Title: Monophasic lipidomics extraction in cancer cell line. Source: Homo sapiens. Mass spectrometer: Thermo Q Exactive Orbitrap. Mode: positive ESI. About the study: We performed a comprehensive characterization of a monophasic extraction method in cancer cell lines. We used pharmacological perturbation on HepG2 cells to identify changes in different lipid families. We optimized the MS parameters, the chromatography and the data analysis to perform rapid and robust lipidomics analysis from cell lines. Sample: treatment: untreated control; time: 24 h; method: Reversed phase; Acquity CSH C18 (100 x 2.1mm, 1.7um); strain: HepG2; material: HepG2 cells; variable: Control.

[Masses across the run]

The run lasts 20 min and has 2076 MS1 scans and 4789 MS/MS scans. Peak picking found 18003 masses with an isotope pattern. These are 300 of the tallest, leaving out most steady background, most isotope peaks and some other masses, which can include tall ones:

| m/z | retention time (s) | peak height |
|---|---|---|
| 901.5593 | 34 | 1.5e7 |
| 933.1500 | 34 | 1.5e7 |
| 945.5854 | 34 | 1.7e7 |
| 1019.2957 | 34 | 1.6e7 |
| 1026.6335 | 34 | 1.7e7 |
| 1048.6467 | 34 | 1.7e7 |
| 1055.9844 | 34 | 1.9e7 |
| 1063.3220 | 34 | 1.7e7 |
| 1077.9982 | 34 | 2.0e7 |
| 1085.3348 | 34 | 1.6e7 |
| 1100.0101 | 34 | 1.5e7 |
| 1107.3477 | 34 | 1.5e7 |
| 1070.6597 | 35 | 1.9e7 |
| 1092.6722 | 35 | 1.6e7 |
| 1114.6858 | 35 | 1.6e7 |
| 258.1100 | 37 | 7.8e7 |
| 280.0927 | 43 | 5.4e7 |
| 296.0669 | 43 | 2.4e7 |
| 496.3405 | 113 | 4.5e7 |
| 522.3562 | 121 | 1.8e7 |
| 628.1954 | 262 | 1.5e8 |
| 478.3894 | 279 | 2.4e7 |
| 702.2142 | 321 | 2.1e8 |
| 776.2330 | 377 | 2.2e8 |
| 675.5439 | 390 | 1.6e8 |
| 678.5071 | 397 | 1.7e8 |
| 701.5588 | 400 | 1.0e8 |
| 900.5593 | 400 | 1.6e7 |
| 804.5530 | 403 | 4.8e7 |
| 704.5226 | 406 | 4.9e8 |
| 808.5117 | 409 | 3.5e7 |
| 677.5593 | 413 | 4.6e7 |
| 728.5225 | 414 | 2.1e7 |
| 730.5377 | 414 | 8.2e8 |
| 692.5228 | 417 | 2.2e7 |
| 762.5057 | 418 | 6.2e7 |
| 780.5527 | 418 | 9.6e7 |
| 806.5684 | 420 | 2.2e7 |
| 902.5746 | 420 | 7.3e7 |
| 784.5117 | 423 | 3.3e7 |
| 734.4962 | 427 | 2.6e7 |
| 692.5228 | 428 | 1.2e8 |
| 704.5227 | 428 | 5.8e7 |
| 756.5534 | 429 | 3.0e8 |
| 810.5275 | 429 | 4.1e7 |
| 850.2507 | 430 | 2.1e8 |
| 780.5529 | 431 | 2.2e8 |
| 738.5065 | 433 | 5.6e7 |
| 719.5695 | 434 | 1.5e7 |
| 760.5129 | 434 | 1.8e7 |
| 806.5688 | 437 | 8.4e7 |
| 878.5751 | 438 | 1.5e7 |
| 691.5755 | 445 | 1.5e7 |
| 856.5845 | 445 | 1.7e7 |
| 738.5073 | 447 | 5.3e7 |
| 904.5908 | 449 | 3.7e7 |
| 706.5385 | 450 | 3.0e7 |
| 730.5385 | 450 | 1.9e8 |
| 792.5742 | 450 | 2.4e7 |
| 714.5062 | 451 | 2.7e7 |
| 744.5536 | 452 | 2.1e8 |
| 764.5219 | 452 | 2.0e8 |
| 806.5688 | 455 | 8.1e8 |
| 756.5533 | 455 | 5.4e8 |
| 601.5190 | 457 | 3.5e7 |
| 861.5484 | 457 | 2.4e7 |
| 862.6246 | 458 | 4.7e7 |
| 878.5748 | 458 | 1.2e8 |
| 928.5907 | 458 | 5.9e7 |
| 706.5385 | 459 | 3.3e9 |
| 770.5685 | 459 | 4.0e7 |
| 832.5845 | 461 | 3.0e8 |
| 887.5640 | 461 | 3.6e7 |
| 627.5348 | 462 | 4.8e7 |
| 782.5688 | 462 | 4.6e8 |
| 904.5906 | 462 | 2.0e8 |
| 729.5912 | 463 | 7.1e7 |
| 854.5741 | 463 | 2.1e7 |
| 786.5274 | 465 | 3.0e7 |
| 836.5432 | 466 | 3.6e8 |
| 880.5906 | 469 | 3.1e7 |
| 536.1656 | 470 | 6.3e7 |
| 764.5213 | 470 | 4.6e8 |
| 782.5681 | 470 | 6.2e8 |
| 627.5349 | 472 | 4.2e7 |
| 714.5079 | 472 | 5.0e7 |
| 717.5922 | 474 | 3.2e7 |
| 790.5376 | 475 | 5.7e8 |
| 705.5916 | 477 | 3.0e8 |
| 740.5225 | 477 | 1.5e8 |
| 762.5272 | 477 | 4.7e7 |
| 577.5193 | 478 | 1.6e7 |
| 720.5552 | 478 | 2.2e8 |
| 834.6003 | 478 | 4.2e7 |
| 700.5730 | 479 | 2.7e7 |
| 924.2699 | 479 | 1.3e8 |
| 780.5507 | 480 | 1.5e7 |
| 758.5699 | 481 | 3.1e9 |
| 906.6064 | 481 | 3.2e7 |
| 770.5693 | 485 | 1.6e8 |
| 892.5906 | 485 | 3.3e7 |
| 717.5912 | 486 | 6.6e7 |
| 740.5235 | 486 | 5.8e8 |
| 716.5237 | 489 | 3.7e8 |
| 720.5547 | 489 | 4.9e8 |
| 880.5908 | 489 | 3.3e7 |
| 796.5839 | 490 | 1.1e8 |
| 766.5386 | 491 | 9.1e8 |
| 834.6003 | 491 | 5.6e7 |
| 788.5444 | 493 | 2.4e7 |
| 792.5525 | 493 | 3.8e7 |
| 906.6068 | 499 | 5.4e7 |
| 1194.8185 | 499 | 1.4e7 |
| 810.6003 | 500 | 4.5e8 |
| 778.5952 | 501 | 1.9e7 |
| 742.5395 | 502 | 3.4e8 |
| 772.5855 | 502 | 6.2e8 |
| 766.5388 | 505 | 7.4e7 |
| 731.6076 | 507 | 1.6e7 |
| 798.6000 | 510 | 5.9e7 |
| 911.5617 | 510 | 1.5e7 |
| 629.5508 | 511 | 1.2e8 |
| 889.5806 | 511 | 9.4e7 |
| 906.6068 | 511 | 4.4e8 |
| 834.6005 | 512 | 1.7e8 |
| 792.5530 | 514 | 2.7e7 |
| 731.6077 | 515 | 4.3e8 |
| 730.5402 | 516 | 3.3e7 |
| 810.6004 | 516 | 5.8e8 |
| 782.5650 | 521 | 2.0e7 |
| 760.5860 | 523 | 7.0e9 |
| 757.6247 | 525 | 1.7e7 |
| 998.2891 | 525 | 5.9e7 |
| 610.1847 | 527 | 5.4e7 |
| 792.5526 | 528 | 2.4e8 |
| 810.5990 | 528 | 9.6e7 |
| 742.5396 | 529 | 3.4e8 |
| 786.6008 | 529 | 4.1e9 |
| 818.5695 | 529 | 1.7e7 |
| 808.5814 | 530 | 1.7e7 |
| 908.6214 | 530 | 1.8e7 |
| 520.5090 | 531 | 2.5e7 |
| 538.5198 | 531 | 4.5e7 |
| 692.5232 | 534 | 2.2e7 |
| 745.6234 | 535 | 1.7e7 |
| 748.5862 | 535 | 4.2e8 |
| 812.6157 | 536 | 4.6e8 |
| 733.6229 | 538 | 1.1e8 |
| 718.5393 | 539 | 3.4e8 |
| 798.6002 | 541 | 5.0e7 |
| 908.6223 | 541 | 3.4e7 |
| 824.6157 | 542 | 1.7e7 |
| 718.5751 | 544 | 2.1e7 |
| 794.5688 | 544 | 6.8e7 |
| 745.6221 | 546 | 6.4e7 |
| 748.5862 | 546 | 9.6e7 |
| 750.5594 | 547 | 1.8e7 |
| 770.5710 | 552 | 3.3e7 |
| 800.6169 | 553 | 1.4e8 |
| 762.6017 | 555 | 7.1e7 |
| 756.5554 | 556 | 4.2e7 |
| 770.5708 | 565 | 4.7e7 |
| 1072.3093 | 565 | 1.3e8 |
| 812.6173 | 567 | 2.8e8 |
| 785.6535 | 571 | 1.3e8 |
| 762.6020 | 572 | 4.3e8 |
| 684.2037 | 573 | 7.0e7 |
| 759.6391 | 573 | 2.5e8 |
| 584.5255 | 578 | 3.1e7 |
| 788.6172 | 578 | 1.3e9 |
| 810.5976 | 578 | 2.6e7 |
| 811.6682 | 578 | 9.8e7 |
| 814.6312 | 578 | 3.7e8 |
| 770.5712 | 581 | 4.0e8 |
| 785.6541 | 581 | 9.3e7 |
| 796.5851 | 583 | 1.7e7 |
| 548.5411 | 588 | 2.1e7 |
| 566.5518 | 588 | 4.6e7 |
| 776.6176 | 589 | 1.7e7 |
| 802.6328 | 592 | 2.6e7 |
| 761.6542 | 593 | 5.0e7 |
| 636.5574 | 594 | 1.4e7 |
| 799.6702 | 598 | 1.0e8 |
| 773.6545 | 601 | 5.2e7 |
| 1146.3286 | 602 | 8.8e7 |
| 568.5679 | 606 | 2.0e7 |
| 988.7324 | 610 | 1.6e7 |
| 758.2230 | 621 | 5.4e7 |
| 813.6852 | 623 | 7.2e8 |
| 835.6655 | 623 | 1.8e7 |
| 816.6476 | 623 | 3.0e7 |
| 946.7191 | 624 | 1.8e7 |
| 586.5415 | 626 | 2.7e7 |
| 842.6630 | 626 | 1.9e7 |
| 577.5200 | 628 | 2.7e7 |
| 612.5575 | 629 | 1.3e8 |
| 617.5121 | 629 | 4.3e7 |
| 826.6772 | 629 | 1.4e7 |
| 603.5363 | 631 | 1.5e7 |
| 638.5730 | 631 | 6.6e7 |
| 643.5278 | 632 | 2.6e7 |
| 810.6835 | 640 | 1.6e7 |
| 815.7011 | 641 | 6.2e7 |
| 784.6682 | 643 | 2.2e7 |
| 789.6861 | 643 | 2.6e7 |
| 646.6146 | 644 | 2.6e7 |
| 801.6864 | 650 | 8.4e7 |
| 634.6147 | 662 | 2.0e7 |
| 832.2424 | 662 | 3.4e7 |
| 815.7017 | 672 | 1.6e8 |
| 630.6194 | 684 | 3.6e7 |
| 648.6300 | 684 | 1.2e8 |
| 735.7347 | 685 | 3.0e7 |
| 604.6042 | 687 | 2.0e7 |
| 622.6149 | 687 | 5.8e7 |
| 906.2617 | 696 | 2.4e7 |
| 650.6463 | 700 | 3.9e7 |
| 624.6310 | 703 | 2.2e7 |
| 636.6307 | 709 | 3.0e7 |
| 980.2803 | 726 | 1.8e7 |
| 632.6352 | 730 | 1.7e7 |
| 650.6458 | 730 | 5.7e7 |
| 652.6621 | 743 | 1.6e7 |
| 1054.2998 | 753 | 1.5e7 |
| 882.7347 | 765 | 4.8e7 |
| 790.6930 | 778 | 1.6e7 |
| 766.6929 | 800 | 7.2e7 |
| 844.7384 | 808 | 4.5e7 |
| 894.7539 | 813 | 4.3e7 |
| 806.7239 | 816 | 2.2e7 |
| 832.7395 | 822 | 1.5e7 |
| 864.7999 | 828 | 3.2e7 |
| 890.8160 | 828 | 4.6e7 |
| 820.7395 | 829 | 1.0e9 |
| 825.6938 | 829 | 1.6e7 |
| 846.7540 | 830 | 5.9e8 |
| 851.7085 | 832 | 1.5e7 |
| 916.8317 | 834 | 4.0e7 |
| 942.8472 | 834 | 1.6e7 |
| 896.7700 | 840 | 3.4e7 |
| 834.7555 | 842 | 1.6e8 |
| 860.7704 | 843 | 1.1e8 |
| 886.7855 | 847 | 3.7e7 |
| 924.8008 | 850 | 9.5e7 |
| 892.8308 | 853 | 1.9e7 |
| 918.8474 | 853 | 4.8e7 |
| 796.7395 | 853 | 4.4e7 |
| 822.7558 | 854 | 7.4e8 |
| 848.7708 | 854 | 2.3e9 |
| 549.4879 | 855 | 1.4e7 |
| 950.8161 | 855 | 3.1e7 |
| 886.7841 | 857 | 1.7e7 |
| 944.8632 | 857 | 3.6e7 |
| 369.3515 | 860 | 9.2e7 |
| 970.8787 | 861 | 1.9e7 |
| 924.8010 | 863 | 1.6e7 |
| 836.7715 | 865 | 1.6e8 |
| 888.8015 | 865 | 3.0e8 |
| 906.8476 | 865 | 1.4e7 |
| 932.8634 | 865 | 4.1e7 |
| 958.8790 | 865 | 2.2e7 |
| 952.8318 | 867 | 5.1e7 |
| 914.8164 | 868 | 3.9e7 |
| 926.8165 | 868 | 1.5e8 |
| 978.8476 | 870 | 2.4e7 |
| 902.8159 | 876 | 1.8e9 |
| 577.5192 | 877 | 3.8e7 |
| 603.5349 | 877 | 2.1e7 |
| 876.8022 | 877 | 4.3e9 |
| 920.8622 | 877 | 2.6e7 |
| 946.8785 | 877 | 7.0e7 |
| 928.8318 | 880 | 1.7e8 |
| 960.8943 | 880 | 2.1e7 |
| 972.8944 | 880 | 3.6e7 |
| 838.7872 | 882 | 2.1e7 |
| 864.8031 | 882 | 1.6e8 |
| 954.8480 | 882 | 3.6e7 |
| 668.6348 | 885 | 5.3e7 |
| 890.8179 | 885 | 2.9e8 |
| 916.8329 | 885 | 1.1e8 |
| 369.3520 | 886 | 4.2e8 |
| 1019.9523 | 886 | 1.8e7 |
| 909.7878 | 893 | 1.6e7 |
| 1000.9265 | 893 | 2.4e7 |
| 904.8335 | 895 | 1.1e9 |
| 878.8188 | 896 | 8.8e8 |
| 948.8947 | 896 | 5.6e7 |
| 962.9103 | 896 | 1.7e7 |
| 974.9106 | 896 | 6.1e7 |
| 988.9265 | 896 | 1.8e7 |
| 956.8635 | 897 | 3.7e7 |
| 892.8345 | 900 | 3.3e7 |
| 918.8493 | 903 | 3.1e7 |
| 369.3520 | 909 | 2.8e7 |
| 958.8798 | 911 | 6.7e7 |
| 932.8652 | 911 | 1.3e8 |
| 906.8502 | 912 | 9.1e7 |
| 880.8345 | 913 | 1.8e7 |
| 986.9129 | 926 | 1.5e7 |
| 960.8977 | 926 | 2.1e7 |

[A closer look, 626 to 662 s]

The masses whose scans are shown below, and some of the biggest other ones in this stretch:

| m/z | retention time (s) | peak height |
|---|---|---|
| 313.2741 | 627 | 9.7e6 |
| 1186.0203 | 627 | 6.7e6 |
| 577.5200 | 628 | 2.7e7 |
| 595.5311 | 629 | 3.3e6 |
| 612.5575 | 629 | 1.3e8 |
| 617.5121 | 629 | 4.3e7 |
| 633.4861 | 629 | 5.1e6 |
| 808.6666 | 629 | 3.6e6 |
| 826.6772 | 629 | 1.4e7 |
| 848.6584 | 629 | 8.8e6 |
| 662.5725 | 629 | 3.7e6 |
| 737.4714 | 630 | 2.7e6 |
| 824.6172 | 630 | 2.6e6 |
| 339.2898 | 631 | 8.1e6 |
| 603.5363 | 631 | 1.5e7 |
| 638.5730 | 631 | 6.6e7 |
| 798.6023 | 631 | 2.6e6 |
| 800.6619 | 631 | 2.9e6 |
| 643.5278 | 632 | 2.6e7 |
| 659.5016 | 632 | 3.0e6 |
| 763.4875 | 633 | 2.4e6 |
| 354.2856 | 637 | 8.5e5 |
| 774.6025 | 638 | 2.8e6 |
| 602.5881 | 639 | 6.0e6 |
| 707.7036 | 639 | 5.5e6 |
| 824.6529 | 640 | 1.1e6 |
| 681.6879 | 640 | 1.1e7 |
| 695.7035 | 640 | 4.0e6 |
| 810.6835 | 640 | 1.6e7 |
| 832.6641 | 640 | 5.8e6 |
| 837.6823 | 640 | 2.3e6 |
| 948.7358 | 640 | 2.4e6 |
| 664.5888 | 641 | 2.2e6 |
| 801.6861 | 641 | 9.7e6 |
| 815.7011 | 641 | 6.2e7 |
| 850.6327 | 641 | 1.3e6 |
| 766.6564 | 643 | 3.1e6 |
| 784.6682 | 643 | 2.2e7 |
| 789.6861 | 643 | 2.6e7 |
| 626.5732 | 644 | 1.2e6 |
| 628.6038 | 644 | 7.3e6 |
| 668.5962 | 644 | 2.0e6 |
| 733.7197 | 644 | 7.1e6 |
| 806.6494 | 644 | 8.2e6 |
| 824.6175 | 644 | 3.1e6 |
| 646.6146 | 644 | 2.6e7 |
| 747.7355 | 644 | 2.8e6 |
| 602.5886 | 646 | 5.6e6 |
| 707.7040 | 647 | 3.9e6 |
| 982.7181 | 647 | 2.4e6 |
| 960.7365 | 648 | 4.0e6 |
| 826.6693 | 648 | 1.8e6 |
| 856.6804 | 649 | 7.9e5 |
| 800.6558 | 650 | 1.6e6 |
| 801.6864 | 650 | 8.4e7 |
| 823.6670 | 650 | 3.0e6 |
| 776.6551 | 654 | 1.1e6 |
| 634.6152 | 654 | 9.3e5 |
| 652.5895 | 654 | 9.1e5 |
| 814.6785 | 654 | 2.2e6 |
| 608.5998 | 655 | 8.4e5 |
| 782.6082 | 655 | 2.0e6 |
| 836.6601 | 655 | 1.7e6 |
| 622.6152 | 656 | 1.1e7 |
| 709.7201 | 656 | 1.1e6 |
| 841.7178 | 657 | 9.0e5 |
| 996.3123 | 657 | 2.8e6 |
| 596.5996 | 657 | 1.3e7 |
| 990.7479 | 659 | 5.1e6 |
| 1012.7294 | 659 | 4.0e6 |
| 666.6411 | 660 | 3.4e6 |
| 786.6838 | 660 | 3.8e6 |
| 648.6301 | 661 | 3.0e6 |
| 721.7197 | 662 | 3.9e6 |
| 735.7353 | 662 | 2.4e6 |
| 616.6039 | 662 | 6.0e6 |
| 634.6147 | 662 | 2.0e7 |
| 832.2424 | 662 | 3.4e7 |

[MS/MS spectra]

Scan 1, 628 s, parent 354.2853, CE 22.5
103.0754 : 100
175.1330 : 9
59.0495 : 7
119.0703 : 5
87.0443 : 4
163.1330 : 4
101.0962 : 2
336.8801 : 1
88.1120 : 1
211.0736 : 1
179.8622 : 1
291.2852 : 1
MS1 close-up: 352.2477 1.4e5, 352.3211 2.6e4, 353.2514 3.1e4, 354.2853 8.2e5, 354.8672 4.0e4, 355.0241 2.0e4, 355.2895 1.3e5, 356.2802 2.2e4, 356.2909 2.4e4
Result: Likely formula C17H36O6 ([M+NH4]+, ion C17H40NO6+). Confidence 0.93. Likely class: Organooxygen compounds.
Candidates for C17H36O6 [M+NH4]+, with the chance of each: CCCCOCCOCCOCOCCOCCOCCCC 24%; none of these 76%
Assigned peaks: 59.0495 C3H7O+; 87.0443 C4H7O2+; 103.0754 C5H11O2+; 119.0703 C5H11O3+; 163.1330 C8H19O3+ loss of C9H21NO3; 175.1330 C9H19O3+

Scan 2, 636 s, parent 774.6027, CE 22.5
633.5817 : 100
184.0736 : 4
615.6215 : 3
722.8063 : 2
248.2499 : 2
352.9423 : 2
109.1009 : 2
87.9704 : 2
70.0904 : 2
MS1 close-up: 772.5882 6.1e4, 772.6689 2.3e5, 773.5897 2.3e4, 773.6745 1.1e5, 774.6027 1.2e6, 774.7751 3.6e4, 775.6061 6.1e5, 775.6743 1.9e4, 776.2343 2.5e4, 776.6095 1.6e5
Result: PE 38:1, C43H84NO8P, [M+H]+; phosphatidylethanolamine by its class-specific fragments.
Assigned peaks: 633.5817 C41H77O4+ loss of C2H8NO4P

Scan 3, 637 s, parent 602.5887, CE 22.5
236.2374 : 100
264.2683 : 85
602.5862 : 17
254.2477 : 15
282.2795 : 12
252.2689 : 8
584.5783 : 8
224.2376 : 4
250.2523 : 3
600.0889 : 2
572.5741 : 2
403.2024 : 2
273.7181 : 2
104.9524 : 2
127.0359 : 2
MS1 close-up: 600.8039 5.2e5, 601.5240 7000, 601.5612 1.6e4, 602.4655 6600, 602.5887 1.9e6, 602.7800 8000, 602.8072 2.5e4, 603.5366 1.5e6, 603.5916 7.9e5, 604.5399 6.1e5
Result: Ion formula C40H76NO2+; adduct and structure open. Confidence 0.98. Likely class: Sphingolipids.
Assigned peaks: 236.2374 C16H30N+; 252.2689 C17H34N+; 254.2477 C16H32NO+; 264.2683 C18H34N+; 282.2795 C18H36NO+; 584.5783 C40H74NO+ loss of H2O; 602.5862 C40H76NO2+ precursor

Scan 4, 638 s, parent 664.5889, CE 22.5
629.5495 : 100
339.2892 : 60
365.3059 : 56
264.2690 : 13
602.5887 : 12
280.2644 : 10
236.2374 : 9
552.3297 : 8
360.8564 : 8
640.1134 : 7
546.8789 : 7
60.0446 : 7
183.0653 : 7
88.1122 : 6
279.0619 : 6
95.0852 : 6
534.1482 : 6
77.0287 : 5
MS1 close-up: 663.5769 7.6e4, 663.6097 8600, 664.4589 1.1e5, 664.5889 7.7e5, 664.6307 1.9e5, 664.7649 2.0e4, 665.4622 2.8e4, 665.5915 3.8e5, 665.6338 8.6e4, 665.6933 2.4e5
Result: Level 3: DG 18:1_20:2 | C41H74O5 | [M+NH4]+. Chain lengths come from the fragments; sn-positions and double-bond positions are open.
Assigned peaks: 60.0446 C2H6NO+; 88.1122 C5H14N+; 95.0852 C7H11+; 183.0653 C9H11O4+; 236.2374 C16H30N+; 264.2690 C18H34N+; 280.2644 C18H34NO+; 339.2892 C21H39O3+; 365.3059 C23H41O3+; 602.5887 C40H76NO2+ loss of CH2O3; 629.5495 C41H73O4+ loss of H2O + NH3

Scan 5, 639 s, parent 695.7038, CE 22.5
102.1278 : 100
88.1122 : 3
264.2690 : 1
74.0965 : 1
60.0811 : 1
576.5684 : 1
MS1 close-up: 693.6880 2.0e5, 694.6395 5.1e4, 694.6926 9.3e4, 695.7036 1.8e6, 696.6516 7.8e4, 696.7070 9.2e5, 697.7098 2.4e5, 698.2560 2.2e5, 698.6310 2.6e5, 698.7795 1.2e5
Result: Formula only (level 4): C44H90N2O3, [M+H]+.
Assigned peaks: 102.1278 C6H16N+

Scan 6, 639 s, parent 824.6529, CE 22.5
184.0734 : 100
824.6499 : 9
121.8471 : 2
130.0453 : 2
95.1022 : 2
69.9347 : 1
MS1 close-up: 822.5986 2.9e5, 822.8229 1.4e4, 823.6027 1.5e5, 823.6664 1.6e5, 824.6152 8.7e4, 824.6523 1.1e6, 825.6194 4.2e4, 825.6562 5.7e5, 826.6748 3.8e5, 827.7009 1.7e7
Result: [M+H]+ of PC O-40:4, C48H90NO7P (rule-based lipid annotation).
Assigned peaks: 184.0734 C5H15NO4P+; 824.6499 C48H91NO7P+ precursor

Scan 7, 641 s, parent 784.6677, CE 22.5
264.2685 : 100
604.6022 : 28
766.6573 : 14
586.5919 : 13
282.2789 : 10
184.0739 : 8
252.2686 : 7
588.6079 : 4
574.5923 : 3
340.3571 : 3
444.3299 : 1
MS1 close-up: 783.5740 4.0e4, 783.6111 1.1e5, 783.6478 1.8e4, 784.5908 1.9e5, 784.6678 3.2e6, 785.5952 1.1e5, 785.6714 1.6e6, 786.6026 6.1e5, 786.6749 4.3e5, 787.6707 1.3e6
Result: [M+H]+ of HexCer 18:1;O2/22:0, C46H89NO8 (rule-based lipid annotation). Double-bond positions are not determined.
Assigned peaks: 252.2686 C17H34N+; 264.2685 C18H34N+; 282.2789 C18H36NO+; 586.5919 C40H76NO+ loss of C6H14O7; 604.6022 C40H78NO2+ loss of C6H12O6; 766.6573 C46H88NO7+ loss of H2O

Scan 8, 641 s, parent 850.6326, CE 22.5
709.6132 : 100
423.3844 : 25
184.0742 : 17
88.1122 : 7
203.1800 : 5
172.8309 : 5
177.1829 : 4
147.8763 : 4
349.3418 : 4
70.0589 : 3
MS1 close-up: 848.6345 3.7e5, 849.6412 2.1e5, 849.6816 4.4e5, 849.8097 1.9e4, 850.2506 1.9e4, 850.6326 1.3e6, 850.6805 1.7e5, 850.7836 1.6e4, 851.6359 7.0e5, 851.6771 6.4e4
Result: Ion formula C49H89NO8P+; adduct and structure open. Confidence 1.00. Likely class: Glycerophospholipids.
Assigned peaks: 88.1122 C5H14N+; 184.0742 C5H15NO4P+; 203.1800 C15H23+; 423.3844 C27H51O3+; 709.6132 C47H81O4+ loss of C2H8NO4P

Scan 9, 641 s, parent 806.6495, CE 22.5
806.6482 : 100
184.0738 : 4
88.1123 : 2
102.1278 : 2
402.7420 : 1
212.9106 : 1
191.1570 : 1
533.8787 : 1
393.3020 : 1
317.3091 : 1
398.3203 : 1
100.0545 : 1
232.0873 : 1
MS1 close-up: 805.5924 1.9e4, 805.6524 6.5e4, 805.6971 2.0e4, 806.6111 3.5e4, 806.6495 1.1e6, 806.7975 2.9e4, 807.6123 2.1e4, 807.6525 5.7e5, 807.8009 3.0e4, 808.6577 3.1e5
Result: Appears at about the same time as scan 7, and together they fit one molecule, C46H89NO8, as [M+H]+ there and [M+Na]+ here. From this scan alone: Fragments with one fitting formula: 102.1278 C6H16N+, 88.1123 C5H14N+. No confident formula. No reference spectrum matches.

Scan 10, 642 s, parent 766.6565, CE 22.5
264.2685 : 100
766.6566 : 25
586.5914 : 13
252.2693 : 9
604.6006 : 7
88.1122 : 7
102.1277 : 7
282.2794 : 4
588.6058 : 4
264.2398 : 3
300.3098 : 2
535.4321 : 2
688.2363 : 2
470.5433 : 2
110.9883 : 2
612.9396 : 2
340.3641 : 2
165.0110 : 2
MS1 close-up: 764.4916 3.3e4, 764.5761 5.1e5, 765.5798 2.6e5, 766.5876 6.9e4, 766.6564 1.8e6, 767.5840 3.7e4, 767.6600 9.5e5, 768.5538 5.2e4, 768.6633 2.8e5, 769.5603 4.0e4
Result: Elutes with scan 7, and the two masses fit one molecule, C46H89NO8, as [M+H]+ there and [M+H-H2O]+ here. So this ion is probably C46H88NO7+.
Assigned peaks: 88.1122 C5H14N+; 102.1277 C6H16N+; 252.2693 C17H34N+; 264.2685 C18H34N+; 282.2794 C18H36NO+; 586.5914 C40H76NO+ loss of C6H12O6; 604.6006 C40H78NO2+ loss of C6H10O5; 766.6566 C46H88NO7+ precursor

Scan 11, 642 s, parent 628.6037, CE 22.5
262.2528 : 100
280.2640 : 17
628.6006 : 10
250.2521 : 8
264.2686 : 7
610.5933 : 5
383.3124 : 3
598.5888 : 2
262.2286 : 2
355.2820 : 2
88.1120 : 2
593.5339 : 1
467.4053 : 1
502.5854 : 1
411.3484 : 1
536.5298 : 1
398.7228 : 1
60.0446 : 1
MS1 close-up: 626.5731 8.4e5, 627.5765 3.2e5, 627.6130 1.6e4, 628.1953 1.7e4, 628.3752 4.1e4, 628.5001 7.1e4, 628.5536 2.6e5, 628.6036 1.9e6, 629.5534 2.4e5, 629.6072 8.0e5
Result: Ion formula C42H78NO2+; adduct and structure open. Confidence 1.00.
Assigned peaks: 250.2521 C17H32N+; 262.2528 C18H32N+; 264.2686 C18H34N+; 280.2640 C18H34NO+; 610.5933 C42H76NO+ loss of H2O; 628.6006 C42H78NO2+ precursor

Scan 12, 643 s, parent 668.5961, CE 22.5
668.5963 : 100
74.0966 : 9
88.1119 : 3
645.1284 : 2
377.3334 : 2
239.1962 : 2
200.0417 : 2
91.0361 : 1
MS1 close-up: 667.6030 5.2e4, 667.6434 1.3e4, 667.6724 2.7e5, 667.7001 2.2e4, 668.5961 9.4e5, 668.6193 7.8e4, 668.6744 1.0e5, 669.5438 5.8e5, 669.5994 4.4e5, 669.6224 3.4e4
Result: [M+Na]+ of Cer 42:3;O2, C42H79NO3. Another ion of the same compound would help confirm this. Confidence 0.91.
Assigned peaks: 74.0966 C4H12N+; 88.1119 C5H14N+; 668.5963 C42H79NNaO3+ precursor

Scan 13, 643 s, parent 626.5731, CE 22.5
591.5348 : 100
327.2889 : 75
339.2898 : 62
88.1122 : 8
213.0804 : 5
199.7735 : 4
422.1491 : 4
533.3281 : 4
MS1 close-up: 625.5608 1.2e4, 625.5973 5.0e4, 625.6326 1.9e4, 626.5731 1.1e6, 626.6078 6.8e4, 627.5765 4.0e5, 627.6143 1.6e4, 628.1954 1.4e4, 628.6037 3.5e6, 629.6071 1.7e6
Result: The fragments point to diacylglycerol: DG 17:0_18:1, C38H72O5, [M+NH4]+.
Assigned peaks: 88.1122 C5H14N+; 327.2889 C20H39O3+; 339.2898 C21H39O3+; 591.5348 C38H71O4+ loss of H2O + NH3

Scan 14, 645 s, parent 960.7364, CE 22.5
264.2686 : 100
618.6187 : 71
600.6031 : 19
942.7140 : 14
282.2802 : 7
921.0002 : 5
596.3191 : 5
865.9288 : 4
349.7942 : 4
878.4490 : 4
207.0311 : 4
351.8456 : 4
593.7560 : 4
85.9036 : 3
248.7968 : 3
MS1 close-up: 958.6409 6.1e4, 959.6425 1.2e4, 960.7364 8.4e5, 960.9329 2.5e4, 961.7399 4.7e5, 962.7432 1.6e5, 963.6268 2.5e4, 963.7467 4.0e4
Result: No confident formula. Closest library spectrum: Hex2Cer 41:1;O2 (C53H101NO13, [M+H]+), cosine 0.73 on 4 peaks; too weak to name it.

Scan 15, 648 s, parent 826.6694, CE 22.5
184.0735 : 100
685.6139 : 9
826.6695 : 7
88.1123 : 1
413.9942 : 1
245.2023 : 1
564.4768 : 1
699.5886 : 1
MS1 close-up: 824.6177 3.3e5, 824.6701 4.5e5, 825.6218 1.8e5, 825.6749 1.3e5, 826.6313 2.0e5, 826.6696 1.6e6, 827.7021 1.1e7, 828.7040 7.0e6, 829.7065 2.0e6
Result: [M+H]+ of PC O-40:3, C48H92NO7P (rule-based lipid annotation).
Assigned peaks: 184.0735 C5H15NO4P+; 685.6139 C45H81O4+; 826.6695 C48H93NO7P+ precursor

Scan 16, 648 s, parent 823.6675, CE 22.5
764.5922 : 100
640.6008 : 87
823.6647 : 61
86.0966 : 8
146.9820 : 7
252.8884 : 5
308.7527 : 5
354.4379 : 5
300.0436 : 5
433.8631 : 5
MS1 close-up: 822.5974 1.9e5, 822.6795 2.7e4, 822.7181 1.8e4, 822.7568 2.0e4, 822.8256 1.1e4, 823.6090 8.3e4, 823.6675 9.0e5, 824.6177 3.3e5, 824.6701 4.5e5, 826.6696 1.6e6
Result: Likely formula C46H93N2O6P ([M+Na]+, ion C46H93N2NaO6P+). Confidence 0.90. Likely class: Sphingolipids.
Assigned peaks: 86.0966 C5H12N+; 146.9820 C2H5NaO4P+; 764.5922 C43H84NNaO6P+ loss of C3H9N; 823.6647 C46H93N2NaO6P+ precursor

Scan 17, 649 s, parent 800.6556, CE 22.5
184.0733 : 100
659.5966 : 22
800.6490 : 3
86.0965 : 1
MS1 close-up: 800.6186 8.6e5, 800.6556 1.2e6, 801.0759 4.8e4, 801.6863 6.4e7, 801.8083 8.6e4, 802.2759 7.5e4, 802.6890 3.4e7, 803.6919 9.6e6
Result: Probably PC O-38:2, C46H90NO7P, as [M+H]+. Confidence 0.86.
Assigned peaks: 184.0733 C5H15NO4P+; 659.5966 C43H79O4+; 800.6490 C46H91NO7P+ precursor

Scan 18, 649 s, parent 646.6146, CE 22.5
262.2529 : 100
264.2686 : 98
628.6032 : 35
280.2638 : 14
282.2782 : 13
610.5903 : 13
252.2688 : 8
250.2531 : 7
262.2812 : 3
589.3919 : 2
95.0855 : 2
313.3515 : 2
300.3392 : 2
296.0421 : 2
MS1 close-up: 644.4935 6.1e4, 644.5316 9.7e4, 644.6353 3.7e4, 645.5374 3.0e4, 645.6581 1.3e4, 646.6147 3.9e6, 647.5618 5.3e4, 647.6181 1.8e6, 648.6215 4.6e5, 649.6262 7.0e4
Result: Elutes with scan 12, and together they fit one molecule, C42H79NO3, as [M+Na]+ there and [M+H]+ here. Lipid: Cer 42:3;O2 (C42H79NO3, [M+H]+).
Assigned peaks: 250.2531 C17H32N+; 252.2688 C17H34N+; 262.2529 C18H32N+; 264.2686 C18H34N+; 280.2638 C18H34NO+; 282.2782 C18H36NO+; 610.5903 C42H76NO+ loss of 2 H2O; 628.6032 C42H78NO2+ loss of H2O

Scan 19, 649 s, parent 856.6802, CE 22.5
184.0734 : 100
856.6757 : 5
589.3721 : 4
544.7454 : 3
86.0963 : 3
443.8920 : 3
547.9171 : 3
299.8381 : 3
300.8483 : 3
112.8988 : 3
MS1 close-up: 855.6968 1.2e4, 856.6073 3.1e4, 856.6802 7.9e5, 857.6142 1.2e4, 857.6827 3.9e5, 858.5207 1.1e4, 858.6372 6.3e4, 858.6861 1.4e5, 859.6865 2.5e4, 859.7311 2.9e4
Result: Ion formula C49H95NO8P+; adduct and structure open. Confidence 0.90. Likely class: Glycerophospholipids.
Assigned peaks: 184.0734 C5H15NO4P+; 856.6757 C49H95NO8P+ precursor

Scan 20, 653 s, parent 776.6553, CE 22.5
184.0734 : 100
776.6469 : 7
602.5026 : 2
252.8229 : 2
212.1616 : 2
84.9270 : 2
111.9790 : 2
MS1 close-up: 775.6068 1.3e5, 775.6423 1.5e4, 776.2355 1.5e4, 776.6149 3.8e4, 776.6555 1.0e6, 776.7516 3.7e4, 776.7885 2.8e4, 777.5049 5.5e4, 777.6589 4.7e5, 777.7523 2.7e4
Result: Lipid: PC O-36:0 (C44H90NO7P, [M+H]+). Only the total of carbons and double bonds is known.
Assigned peaks: 184.0734 C5H15NO4P+; 776.6469 C44H91NO7P+ precursor

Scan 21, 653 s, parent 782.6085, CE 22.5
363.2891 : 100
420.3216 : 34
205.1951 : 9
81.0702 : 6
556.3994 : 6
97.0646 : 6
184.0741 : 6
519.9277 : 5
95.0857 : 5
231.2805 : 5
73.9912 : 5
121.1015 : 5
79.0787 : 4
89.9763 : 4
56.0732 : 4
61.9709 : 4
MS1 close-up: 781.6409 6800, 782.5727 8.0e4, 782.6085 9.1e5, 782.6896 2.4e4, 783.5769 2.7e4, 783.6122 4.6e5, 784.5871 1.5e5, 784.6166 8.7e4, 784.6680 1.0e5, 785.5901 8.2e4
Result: Ion formula C45H85NO7P+; adduct and structure open. Confidence 0.92. Likely class: Glycerophospholipids.
Assigned peaks: 81.0702 C6H9+; 95.0857 C7H11+; 97.0646 C6H9O+; 121.1015 C9H13+; 184.0741 C5H15NO4P+; 205.1951 C15H25+; 363.2891 C23H39O3+; 420.3216 C22H47NO4P+

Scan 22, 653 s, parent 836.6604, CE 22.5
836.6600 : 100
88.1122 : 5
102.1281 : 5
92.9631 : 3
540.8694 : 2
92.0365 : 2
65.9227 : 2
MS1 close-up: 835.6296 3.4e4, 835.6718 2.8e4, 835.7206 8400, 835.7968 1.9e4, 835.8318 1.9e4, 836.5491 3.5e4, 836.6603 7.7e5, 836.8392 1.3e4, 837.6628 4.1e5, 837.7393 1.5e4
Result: [M+Na]+ of HexCer 41:1;O3, C47H91NO9. Another ion of the same compound would help confirm this. Confidence 0.91.
Assigned peaks: 88.1122 C5H14N+; 102.1281 C6H16N+; 836.6600 C47H91NNaO9+ precursor

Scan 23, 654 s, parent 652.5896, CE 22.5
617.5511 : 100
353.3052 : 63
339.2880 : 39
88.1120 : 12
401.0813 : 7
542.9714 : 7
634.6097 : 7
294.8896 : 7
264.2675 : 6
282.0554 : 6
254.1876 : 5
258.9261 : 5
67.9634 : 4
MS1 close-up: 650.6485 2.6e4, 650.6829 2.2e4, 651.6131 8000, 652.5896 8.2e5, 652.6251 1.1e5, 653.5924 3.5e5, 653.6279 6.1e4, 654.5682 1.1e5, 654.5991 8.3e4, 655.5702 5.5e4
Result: Ion formula C40H78NO5+; adduct and structure open. Confidence 1.00. Likely class: Glycerolipids.
Assigned peaks: 264.2675 C18H34N+; 339.2880 C21H39O3+; 353.3052 C22H41O3+; 617.5511 C40H73O4+ loss of H2O + NH3

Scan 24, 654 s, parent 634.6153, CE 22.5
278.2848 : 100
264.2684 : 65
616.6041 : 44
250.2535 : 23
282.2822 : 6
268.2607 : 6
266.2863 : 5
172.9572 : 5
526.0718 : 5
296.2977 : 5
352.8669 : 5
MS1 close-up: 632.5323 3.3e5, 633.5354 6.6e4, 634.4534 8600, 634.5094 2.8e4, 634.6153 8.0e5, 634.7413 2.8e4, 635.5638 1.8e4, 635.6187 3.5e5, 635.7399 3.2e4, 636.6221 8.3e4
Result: Ion formula C41H80NO3+; adduct and structure open. Confidence 0.98. Likely class: Sphingolipids.
Assigned peaks: 250.2535 C17H32N+; 264.2684 C18H34N+; 278.2848 C19H36N+; 616.6041 C41H78NO2+ loss of H2O

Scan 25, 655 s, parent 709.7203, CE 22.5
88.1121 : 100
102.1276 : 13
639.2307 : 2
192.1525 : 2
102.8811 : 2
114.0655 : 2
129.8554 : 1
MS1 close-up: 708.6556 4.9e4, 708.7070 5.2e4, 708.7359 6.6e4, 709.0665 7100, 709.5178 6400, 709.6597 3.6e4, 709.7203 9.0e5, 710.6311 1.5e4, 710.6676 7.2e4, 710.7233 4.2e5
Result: Fragments with one fitting formula: 102.1276 C6H16N+, 88.1121 C5H14N+. Candidate ion formulas, none certain: C45H93N2O3+ 0.14. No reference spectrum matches.

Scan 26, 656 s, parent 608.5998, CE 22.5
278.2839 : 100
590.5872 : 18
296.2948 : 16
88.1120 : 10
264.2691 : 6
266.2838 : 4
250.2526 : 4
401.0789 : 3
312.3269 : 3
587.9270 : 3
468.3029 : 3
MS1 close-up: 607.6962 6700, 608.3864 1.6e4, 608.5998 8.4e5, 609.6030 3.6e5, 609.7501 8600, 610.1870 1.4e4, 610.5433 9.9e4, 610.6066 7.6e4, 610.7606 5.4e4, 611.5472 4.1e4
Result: Likely formula C39H77NO3 ([M+H]+, ion C39H78NO3+). Confidence 0.98. Likely class: Sphingolipids.
Assigned peaks: 88.1120 C5H14N+; 264.2691 C18H34N+; 278.2839 C19H36N+; 296.2948 C19H38NO+; 590.5872 C39H76NO2+ loss of H2O

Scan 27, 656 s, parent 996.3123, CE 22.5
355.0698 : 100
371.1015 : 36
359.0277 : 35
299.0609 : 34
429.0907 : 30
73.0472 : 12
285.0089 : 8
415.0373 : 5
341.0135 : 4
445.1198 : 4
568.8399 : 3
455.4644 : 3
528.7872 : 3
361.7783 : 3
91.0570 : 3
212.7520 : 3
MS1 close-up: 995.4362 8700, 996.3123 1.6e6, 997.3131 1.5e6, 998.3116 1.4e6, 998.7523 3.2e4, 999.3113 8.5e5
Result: Reads as siloxane background ion. Confidence 0.95.

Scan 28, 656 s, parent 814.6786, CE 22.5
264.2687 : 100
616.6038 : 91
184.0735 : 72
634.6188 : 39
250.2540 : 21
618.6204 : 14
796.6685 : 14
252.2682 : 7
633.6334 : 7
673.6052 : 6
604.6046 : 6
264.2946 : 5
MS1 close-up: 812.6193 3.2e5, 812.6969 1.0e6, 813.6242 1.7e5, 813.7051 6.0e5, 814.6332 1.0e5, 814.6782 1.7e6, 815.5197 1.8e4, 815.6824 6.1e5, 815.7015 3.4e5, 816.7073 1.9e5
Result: Appears at about the same time as scan 22, and together they fit one molecule, C47H91NO9, as [M+Na]+ there and [M+H]+ here. [M+H]+ of HexCer 41:1;O3, C47H91NO9; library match, given at the level the spectrum supports. Class: hexosylceramide.
Assigned peaks: 252.2682 C17H34N+; 264.2687 C18H34N+; 604.6046 C40H78NO2+; 618.6204 C41H80NO2+ loss of C6H12O7

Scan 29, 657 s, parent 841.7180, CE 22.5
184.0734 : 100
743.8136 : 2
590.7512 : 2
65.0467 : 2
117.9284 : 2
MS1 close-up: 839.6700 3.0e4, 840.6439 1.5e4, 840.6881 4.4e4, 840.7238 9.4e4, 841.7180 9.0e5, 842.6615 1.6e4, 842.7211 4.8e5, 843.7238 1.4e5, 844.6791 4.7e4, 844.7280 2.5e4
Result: Level 3: SM 44:2;O2 | C49H97N2O6P | [M+H]+. Sum composition; the individual chains are not resolved.
Assigned peaks: 184.0734 C5H15NO4P+

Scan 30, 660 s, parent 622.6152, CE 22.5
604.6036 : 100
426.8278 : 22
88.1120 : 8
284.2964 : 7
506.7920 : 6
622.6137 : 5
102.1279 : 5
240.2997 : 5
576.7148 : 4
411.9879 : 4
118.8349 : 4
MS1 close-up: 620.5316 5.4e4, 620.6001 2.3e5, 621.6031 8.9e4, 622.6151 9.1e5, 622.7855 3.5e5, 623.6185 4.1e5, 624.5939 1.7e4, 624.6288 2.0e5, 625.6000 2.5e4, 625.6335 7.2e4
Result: [M+H]+ of Cer 40:1;O2, C40H79NO3. Confidence 0.91.
Assigned peaks: 88.1120 C5H14N+; 102.1279 C6H16N+; 284.2964 C18H38NO+; 604.6036 C40H78NO2+ loss of H2O; 622.6137 C40H80NO3+ precursor

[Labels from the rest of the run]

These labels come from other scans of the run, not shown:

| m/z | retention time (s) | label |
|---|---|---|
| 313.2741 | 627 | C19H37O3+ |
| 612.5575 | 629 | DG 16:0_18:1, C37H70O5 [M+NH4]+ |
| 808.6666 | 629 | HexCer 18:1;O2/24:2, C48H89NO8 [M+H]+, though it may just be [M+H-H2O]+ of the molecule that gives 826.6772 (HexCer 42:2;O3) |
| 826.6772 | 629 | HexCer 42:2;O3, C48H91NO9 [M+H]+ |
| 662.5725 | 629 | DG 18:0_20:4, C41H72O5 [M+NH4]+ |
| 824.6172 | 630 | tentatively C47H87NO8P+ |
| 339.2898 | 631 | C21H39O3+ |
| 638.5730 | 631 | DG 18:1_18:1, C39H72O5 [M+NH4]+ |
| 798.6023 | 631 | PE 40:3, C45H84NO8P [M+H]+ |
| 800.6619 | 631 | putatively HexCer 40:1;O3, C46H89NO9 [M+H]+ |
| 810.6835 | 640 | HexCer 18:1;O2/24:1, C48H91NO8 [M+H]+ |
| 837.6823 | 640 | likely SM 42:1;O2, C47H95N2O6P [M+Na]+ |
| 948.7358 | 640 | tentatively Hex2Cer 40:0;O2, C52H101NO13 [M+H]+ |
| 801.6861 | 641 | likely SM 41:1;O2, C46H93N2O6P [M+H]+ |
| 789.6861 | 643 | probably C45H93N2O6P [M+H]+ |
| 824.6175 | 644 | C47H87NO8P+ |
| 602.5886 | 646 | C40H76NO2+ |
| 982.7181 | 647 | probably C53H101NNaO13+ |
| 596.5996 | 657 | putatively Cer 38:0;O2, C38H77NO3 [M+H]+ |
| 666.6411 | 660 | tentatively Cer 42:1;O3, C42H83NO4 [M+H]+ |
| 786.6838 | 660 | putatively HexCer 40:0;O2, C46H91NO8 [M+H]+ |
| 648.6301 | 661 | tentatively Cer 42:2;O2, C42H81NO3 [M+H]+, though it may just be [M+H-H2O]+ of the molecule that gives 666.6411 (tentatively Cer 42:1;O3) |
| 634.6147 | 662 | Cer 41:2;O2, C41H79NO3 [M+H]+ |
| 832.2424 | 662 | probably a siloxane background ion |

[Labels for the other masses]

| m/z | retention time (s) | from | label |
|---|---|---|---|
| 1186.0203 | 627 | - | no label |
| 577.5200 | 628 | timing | probably [M+H-H2O]+ of the molecule that gives 612.5575 (DG 16:0_18:1) |
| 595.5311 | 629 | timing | probably [M+H]+ of the molecule that gives 612.5575 (DG 16:0_18:1) |
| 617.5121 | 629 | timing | probably [M+Na]+ of the molecule that gives 612.5575 (DG 16:0_18:1) |
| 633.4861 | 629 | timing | probably [M+K]+ of the molecule that gives 612.5575 (DG 16:0_18:1) |
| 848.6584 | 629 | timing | probably [M+Na]+ of the molecule that gives 826.6772 (HexCer 42:2;O3) |
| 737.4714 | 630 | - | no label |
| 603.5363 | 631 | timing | probably [M+H-H2O]+ of the molecule that gives 638.5730 (DG 18:1_18:1) |
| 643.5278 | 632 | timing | probably [M+Na]+ of the molecule that gives 638.5730 (DG 18:1_18:1) |
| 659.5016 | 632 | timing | probably [M+K]+ of the molecule that gives 638.5730 (DG 18:1_18:1) |
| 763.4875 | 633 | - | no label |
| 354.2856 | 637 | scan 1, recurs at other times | probably C17H36O6 [M+NH4]+ (perhaps background, or a peak's tail) |
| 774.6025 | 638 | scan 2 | PE 38:1, C43H84NO8P [M+H]+ |
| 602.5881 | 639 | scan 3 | C40H76NO2+ |
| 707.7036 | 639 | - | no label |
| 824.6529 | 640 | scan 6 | PC O-40:4, C48H90NO7P [M+H]+ |
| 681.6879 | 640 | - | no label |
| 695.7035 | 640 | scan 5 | probably C44H90N2O3 [M+H]+ |
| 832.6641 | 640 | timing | probably [M+Na]+ of the molecule that gives 810.6835 (HexCer 18:1;O2/24:1) |
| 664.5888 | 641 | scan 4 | DG 18:1_20:2, C41H74O5 [M+NH4]+ |
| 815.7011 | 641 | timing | probably [M+H]+ of the molecule that gives 837.6823 (likely SM 42:1;O2) |
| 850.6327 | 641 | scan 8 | C49H89NO8P+ |
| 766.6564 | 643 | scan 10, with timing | probably [M+H-H2O]+ of the molecule that gives 784.6682 (HexCer 18:1;O2/22:0) |
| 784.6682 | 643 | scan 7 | HexCer 18:1;O2/22:0, C46H89NO8 [M+H]+ |
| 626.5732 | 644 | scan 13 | DG 17:0_18:1, C38H72O5 [M+NH4]+ |
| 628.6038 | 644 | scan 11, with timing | probably [M+H-H2O]+ of the molecule that gives 646.6146 (Cer 42:3;O2) |
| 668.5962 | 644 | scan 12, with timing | probably [M+Na]+ of the molecule that gives 646.6146 (Cer 42:3;O2) |
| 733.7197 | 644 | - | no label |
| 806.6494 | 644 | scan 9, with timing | probably [M+Na]+ of the molecule that gives 784.6682 (HexCer 18:1;O2/22:0) |
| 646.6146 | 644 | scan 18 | Cer 42:3;O2, C42H79NO3 [M+H]+ |
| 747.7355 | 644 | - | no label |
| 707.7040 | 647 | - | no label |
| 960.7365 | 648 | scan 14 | no label |
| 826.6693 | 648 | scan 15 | PC O-40:3, C48H92NO7P [M+H]+ |
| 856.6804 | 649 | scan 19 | C49H95NO8P+ |
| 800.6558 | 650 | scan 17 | likely PC O-38:2, C46H90NO7P [M+H]+ |
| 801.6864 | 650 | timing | probably [M+H]+ of the molecule that gives 823.6670 (C46H93N2O6P) |
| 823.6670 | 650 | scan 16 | probably C46H93N2O6P [M+Na]+ |
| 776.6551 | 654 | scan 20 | PC O-36:0, C44H90NO7P [M+H]+ |
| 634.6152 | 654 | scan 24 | C41H80NO3+ |
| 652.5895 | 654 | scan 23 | C40H78NO5+ |
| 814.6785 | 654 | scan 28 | putatively HexCer 41:1;O3, C47H91NO9 [M+H]+ |
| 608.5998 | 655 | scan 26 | probably C39H77NO3 [M+H]+ |
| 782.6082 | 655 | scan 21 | C45H85NO7P+ |
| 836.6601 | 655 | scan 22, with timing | probably [M+Na]+ of the molecule that gives 814.6785 (putatively HexCer 41:1;O3) |
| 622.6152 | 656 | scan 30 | Cer 40:1;O2, C40H79NO3 [M+H]+ |
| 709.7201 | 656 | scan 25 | no label |
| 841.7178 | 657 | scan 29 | SM 44:2;O2, C49H97N2O6P [M+H]+ |
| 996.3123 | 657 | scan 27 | probably a siloxane background ion |
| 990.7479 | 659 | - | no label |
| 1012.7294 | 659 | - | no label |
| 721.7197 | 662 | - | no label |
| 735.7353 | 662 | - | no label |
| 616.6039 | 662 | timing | probably [M+H-H2O]+ of the molecule that gives 634.6147 (Cer 41:2;O2) |

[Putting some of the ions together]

- At 629 s, 5 masses probably come from one molecule, DG 16:0_18:1 (C37H70O5): 612.5575 [M+NH4]+, 595.5311 [M+H]+, 617.5121 [M+Na]+, 633.4861 [M+K]+ and 577.5200 [M+H-H2O]+.
- At 629 s, 2 masses probably come from one molecule, HexCer 42:2;O3 (C48H91NO9): 826.6772 [M+H]+ and 848.6584 [M+Na]+.
- At 631 s, 4 masses probably come from one molecule, DG 18:1_18:1 (C39H72O5): 638.5730 [M+NH4]+, 643.5278 [M+Na]+, 659.5016 [M+K]+ and 603.5363 [M+H-H2O]+.
- At 640 s, 2 masses probably come from one molecule, HexCer 18:1;O2/24:1 (C48H91NO8): 810.6835 [M+H]+ and 832.6641 [M+Na]+.
- At 640 s, 2 masses probably come from one molecule, likely SM 42:1;O2 (C47H95N2O6P): 837.6823 [M+Na]+ and 815.7011 [M+H]+.
- At 643 s, 3 masses probably come from one molecule, HexCer 18:1;O2/22:0 (C46H89NO8): 784.6682 [M+H]+, 806.6494 [M+Na]+ and 766.6564 [M+H-H2O]+.
- At 644 s, 3 masses probably come from one molecule, Cer 42:3;O2 (C42H79NO3): 646.6146 [M+H]+, 668.5962 [M+Na]+ and 628.6038 [M+H-H2O]+.
- At 650 s, 2 masses probably come from one molecule, C46H93N2O6P: 823.6670 [M+Na]+ and 801.6864 [M+H]+.
- At 654 s, 2 masses probably come from one molecule, putatively HexCer 41:1;O3 (C47H91NO9): 814.6785 [M+H]+ and 836.6601 [M+Na]+.
- At 662 s, 2 masses probably come from one molecule, Cer 41:2;O2 (C41H79NO3): 634.6147 [M+H]+ and 616.6039 [M+H-H2O]+.